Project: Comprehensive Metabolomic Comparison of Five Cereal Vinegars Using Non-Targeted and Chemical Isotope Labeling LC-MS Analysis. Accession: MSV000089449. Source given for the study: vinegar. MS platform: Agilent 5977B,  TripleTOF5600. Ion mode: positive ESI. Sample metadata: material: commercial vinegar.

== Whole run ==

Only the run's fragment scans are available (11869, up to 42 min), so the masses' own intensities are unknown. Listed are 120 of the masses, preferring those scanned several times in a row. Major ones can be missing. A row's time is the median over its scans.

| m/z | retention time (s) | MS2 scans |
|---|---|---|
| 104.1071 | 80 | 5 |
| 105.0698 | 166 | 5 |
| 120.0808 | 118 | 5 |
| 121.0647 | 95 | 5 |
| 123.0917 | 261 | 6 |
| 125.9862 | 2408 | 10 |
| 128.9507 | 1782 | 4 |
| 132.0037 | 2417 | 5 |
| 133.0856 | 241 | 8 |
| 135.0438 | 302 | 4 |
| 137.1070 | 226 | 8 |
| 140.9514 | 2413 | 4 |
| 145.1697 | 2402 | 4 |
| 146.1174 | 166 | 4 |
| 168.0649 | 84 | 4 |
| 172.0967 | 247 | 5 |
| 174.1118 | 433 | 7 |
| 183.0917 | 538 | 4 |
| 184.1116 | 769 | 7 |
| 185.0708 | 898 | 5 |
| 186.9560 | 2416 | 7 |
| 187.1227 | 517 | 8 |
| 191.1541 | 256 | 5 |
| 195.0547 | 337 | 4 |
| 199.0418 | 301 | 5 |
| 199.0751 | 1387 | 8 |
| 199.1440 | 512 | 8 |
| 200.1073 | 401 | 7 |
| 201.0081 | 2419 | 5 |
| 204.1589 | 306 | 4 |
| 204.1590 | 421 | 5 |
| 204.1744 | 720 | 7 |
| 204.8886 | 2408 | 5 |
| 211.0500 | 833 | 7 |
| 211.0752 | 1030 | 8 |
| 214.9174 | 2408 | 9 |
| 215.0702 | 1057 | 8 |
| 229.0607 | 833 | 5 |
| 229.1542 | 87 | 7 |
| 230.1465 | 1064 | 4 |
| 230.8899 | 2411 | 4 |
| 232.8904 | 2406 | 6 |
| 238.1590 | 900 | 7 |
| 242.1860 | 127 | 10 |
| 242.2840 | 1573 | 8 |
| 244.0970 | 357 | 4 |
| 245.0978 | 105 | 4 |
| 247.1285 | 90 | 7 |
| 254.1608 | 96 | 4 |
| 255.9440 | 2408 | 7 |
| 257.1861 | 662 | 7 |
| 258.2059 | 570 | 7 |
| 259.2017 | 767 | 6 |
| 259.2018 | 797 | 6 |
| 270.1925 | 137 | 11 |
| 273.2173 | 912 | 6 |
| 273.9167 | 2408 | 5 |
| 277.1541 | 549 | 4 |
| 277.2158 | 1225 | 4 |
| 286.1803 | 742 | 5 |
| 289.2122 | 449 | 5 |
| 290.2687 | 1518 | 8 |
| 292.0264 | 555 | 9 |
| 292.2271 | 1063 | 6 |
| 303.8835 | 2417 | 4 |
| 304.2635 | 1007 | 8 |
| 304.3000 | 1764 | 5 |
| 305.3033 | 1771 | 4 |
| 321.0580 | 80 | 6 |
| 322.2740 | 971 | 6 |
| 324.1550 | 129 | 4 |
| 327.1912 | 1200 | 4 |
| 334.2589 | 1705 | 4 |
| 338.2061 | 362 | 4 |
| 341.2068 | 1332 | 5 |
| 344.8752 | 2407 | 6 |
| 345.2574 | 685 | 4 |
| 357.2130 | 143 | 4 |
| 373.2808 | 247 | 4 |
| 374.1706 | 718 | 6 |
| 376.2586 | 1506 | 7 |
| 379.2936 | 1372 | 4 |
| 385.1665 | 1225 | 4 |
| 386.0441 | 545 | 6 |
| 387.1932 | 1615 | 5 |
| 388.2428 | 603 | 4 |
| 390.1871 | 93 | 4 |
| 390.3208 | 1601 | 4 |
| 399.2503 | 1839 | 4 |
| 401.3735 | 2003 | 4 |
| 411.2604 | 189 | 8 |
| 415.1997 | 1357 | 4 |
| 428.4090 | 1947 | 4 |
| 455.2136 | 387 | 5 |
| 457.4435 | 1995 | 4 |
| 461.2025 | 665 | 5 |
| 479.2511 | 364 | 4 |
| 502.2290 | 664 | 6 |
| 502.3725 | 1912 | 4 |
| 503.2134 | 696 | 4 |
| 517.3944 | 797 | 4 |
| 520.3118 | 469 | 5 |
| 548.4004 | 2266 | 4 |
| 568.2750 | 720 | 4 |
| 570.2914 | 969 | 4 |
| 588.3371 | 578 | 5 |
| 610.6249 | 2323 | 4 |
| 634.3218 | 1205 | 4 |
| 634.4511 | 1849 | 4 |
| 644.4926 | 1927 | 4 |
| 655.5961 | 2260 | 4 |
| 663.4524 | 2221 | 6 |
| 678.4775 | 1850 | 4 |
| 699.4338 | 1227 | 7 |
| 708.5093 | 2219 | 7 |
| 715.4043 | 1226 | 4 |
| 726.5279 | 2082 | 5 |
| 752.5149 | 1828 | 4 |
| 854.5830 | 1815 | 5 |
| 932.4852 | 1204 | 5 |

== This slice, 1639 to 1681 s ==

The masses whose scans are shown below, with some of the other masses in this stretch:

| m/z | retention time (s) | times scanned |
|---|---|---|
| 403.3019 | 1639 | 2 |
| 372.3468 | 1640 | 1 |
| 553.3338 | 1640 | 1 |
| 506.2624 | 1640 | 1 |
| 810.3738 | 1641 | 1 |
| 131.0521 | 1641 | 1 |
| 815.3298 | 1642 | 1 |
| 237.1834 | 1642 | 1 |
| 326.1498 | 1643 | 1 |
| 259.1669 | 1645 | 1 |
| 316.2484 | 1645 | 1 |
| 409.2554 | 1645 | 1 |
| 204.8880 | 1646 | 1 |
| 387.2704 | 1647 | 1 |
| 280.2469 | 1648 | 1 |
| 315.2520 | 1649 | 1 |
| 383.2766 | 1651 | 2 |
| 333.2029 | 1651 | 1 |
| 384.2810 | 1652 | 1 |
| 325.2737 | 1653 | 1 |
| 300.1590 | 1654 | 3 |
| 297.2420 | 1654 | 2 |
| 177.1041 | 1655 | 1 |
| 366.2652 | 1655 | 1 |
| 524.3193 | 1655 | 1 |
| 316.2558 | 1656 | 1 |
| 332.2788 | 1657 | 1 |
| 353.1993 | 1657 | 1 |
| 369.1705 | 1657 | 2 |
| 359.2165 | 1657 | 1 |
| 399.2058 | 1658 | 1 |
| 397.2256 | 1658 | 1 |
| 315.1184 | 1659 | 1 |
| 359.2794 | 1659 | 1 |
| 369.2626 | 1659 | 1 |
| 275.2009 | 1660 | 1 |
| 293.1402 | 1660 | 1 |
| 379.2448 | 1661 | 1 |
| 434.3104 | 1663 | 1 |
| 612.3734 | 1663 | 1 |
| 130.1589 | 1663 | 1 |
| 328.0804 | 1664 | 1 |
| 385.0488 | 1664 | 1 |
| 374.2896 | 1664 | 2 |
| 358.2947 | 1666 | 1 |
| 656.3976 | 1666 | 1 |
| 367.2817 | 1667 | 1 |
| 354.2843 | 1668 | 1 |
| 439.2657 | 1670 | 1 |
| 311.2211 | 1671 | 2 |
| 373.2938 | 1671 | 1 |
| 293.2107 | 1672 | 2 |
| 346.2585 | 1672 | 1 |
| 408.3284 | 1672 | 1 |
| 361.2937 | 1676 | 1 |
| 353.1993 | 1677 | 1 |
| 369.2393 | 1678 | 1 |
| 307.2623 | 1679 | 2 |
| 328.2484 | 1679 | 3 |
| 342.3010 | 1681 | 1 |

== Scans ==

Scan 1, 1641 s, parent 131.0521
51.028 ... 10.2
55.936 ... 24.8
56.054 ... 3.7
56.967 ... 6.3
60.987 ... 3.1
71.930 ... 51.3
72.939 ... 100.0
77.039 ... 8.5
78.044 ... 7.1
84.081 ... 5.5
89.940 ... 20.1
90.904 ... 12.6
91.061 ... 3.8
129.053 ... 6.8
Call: No confident formula. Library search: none.

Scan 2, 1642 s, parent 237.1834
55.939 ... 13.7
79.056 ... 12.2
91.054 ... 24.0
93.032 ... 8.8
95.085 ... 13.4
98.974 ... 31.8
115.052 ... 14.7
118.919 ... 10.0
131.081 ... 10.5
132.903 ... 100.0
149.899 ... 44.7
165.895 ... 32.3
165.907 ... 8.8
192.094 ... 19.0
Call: Low-mass fragments fit 95.085 C7H11+, 91.054 C7H7+. Possible markers: 91.054 (benzyl or tropylium). No confident formula. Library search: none.

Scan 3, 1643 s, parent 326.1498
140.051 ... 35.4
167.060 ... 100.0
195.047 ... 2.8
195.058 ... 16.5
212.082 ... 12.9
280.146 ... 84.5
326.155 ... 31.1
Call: C18H20N3O3+; most likely C18H19N3O3 as [M+H]+. No structure assigned.
Assigned peaks:
280.146 = C17H18N3O+ (loss of CH2O2)
212.082 = C12H10N3O+
167.060 = C11H7N2+
140.051 = C10H6N+

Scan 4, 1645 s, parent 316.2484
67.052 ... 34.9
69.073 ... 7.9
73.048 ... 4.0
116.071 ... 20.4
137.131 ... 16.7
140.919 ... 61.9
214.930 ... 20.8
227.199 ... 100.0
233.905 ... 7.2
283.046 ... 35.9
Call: Tentative composition C17H34NO4+.

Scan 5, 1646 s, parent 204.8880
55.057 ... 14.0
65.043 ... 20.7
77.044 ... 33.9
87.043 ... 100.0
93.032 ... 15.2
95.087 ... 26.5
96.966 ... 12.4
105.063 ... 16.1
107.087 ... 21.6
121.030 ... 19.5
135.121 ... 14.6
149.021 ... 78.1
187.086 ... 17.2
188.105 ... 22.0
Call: No confident formula. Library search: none.

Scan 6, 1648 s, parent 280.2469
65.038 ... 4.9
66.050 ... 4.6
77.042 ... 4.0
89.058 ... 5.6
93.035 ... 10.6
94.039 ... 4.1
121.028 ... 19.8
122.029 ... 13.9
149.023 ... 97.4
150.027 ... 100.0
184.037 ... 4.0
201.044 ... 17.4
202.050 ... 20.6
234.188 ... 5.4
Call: Tentative composition C14H34NO4+. Much of the strong signal is not assigned to this ion.

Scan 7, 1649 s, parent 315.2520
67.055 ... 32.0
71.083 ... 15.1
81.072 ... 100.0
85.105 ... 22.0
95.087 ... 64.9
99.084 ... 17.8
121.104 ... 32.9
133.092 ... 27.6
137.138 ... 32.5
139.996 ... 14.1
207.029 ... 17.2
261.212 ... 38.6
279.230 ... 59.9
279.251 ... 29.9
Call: Composition C18H35O4+; not identified further.

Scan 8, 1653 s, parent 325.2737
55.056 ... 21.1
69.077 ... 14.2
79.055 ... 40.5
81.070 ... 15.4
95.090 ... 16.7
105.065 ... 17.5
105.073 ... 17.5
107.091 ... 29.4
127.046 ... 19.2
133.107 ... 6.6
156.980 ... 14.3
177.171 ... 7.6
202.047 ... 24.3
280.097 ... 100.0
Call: Low-mass fragments fit 105.065 C3H9N2O2+, 81.070 C6H9+, 79.055 C6H7+. No confident formula. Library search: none.

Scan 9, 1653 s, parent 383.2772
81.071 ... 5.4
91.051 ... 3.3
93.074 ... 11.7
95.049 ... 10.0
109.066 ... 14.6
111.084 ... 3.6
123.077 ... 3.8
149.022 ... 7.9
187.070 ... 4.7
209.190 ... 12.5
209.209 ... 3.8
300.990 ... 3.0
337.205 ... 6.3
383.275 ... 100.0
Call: Low-mass fragments fit 109.066 C7H9O+, 81.071 C6H9+. No confident formula. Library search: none.

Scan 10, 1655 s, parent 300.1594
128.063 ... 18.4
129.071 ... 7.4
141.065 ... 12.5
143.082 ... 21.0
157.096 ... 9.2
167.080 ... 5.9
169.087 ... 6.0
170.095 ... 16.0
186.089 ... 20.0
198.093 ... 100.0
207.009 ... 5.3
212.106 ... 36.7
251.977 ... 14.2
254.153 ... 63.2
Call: C18H22NO3+; most likely C18H21NO3 as [M+H]+. No structure assigned. Class: Carboxylic acids and derivatives.
Assigned peaks:
254.153 = C17H20NO+ (loss of CH2O2)
212.106 = C14H14NO+ (loss of C4H8O2)
198.093 = C13H12NO+
170.095 = C12H12N+
169.087 = C9H13O3+
129.071 = C10H9+

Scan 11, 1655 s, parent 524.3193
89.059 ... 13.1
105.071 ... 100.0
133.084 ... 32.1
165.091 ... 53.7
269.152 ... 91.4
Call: Low-mass fragments fit 105.071 C8H9+, 89.059 C4H9O2+. No confident formula. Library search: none.

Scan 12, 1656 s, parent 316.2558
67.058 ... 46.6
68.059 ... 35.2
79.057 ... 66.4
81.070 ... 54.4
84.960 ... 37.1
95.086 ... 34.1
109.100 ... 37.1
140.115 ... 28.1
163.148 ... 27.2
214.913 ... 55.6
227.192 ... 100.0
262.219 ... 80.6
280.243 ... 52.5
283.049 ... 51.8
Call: Low-mass fragments fit 95.086 C7H11+, 81.070 C6H9+. No confident formula. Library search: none.

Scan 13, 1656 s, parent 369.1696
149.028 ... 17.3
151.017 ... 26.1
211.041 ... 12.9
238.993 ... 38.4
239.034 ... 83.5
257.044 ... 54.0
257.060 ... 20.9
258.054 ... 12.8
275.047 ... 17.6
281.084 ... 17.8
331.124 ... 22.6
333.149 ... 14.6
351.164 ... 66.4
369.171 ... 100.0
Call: Tentative composition C22H25O5+.

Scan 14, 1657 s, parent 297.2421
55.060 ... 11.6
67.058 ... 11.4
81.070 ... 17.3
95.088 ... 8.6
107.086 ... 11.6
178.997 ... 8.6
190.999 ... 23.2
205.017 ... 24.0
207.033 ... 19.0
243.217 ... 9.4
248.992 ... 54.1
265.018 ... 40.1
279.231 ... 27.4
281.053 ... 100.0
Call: Likely siloxane background ion. This scan alone may not settle the call.

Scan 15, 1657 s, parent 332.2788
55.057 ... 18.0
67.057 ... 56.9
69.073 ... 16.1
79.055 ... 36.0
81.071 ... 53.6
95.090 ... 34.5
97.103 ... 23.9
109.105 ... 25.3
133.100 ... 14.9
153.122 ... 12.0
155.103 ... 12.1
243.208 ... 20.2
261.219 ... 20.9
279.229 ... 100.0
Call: Tentative composition C18H38NO4+. This ion alone may not settle the call.

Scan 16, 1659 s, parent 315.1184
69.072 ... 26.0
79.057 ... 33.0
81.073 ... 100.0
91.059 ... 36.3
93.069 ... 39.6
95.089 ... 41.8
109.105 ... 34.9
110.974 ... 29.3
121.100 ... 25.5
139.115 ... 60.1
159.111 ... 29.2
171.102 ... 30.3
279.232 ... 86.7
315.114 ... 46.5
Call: No confident formula. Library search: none.

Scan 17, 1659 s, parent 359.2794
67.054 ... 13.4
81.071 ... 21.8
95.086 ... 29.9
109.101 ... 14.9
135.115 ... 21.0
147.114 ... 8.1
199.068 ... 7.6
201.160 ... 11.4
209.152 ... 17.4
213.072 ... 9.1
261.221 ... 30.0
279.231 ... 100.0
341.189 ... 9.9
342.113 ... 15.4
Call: Tentative composition C20H39O5+.
Assigned peaks:
279.231 = C18H31O2+
261.221 = C18H29O+
109.101 = C8H13+
95.086 = C7H11+
81.071 = C6H9+
67.054 = C5H7+

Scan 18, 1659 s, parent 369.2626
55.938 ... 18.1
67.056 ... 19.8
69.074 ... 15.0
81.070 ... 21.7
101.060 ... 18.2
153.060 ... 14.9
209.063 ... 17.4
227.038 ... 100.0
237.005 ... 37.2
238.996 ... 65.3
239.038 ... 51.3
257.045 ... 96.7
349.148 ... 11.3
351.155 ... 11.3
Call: Low-mass fragments fit 81.070 C6H9+. No confident formula. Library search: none.

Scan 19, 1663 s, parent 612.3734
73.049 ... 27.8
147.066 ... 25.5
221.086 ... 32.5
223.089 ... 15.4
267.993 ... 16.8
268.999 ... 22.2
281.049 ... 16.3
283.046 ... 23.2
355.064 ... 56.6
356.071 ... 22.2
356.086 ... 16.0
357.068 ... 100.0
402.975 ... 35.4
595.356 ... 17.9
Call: Tentative composition C32H54NO10+. The call may need more than this one scan.

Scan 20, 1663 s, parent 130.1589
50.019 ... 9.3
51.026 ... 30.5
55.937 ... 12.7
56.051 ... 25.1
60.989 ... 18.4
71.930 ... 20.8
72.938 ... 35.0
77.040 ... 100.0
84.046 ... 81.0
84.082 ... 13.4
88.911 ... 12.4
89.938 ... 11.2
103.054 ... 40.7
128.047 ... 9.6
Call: Tentative composition C8H20N+. The call may need more than this one scan. Much of the strong signal is not assigned to this ion.

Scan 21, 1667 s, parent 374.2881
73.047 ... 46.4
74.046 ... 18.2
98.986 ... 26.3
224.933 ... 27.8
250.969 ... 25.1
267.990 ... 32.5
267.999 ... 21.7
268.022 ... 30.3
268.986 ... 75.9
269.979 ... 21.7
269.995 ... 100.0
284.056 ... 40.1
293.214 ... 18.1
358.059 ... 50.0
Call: No confident formula. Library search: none.

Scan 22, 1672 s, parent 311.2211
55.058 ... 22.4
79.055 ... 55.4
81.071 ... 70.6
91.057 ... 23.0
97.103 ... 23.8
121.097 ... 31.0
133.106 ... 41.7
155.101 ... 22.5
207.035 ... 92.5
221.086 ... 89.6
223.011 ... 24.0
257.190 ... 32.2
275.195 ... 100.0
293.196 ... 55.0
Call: Precursor loses 3 H2O to 257.190. Low-mass fragments fit 81.071 C6H9+, 79.055 C6H7+. No confident formula. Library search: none.

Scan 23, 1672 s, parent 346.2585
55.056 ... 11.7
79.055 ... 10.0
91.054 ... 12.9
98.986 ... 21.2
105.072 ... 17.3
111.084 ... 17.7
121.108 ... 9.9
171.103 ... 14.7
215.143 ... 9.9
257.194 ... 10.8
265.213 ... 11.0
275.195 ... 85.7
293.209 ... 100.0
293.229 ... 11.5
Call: Tentative composition C18H36NO5+. Much of the strong signal is not assigned to this ion.

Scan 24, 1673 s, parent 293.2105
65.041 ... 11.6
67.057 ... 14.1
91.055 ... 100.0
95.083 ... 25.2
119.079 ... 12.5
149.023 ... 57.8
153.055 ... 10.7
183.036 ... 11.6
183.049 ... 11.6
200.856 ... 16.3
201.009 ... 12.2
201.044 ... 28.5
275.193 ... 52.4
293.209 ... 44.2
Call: C18H29O3+; most likely C18H28O3 as [M+H]+. No structure assigned.

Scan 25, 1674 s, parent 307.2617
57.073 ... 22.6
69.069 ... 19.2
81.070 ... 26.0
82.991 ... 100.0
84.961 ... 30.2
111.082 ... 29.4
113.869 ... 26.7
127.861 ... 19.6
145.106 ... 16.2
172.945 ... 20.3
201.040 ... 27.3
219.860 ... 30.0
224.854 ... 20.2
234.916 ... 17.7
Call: Tentative composition C20H35O2+. This scan alone may not settle the call. Much of the strong signal is not assigned to this ion.

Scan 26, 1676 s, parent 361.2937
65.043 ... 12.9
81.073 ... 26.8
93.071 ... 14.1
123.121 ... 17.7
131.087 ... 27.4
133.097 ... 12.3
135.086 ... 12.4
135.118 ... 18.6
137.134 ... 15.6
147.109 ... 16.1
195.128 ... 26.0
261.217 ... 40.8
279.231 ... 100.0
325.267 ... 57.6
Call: Tentative composition C20H41O5+. Much of the strong signal is not assigned to this ion.

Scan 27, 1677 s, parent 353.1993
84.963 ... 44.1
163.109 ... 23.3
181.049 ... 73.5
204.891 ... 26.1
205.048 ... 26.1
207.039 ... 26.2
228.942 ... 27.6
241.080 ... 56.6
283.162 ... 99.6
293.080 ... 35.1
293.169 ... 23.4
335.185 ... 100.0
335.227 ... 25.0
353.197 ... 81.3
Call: No confident formula. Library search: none.

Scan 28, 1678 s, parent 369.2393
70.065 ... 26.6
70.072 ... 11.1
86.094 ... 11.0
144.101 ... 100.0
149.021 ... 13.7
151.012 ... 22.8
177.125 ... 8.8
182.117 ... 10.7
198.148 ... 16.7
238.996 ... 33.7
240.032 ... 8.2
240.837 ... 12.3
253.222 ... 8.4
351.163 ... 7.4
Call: Tentative composition C19H33N2O5+.

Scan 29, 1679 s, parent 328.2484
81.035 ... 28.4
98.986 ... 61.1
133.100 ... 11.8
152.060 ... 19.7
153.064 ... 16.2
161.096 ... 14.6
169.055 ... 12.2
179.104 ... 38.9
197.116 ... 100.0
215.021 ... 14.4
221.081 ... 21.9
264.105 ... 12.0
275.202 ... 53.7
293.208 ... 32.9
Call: Tentative composition C18H34NO4+.

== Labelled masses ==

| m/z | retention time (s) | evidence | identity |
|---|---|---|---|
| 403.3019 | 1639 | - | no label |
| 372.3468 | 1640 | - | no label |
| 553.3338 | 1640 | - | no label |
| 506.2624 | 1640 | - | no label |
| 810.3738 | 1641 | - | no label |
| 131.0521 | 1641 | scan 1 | no label |
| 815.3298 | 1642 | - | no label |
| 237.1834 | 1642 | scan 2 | no label |
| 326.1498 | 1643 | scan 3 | probably C18H19N3O3 [M+H]+ |
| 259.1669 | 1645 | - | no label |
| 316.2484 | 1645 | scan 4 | tentatively C17H34NO4+ |
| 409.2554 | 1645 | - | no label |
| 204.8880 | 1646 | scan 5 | no label |
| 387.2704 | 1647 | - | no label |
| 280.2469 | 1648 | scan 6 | tentatively C14H34NO4+ (the spectrum may be mixed) |
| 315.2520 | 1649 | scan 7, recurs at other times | probably C18H35O4+ (perhaps background, or a peak's tail) |
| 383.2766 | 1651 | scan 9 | no label |
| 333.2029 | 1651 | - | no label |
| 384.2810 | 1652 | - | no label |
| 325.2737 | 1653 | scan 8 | no label |
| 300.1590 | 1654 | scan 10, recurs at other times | probably C18H21NO3 [M+H]+ (perhaps background, or a peak's tail) |
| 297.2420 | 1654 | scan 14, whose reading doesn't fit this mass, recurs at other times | no label (perhaps background, or a peak's tail) |
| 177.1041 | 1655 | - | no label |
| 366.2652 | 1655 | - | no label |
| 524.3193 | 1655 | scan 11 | no label |
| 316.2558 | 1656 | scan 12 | no label |
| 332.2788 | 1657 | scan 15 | tentatively C18H38NO4+ |
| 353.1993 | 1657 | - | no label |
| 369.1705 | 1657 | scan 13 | tentatively C22H25O5+ |
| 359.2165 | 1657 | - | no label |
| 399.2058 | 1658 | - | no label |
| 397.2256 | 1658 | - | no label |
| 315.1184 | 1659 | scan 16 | no label |
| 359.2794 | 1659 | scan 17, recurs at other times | tentatively C20H39O5+ (perhaps background, or a peak's tail) |
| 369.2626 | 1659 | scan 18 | no label |
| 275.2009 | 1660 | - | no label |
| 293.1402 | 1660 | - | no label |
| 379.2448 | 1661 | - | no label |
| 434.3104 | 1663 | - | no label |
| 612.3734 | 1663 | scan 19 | tentatively C32H54NO10+ |
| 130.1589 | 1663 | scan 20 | tentatively C8H20N+ (the spectrum may be mixed) |
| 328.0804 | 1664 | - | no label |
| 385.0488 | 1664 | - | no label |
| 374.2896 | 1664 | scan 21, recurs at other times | no label (perhaps background, or a peak's tail) |
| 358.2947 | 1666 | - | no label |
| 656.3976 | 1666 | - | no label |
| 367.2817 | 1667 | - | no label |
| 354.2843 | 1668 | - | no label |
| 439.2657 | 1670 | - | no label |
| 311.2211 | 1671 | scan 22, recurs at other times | no label (perhaps background, or a peak's tail) |
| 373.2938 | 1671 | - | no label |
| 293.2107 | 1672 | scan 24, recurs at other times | probably C18H28O3 [M+H]+ (perhaps background, or a peak's tail) |
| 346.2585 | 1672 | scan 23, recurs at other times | tentatively C18H36NO5+ (the spectrum may be mixed) (perhaps background, or a peak's tail) |
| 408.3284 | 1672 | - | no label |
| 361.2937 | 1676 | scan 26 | tentatively C20H41O5+ (the spectrum may be mixed) |
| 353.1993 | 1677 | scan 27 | no label |
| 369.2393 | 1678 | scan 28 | tentatively C19H33N2O5+ |
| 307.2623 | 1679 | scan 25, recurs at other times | tentatively C20H35O2+ (the spectrum may be mixed) (perhaps background, or a peak's tail) |
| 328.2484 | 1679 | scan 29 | tentatively C18H34NO4+ |
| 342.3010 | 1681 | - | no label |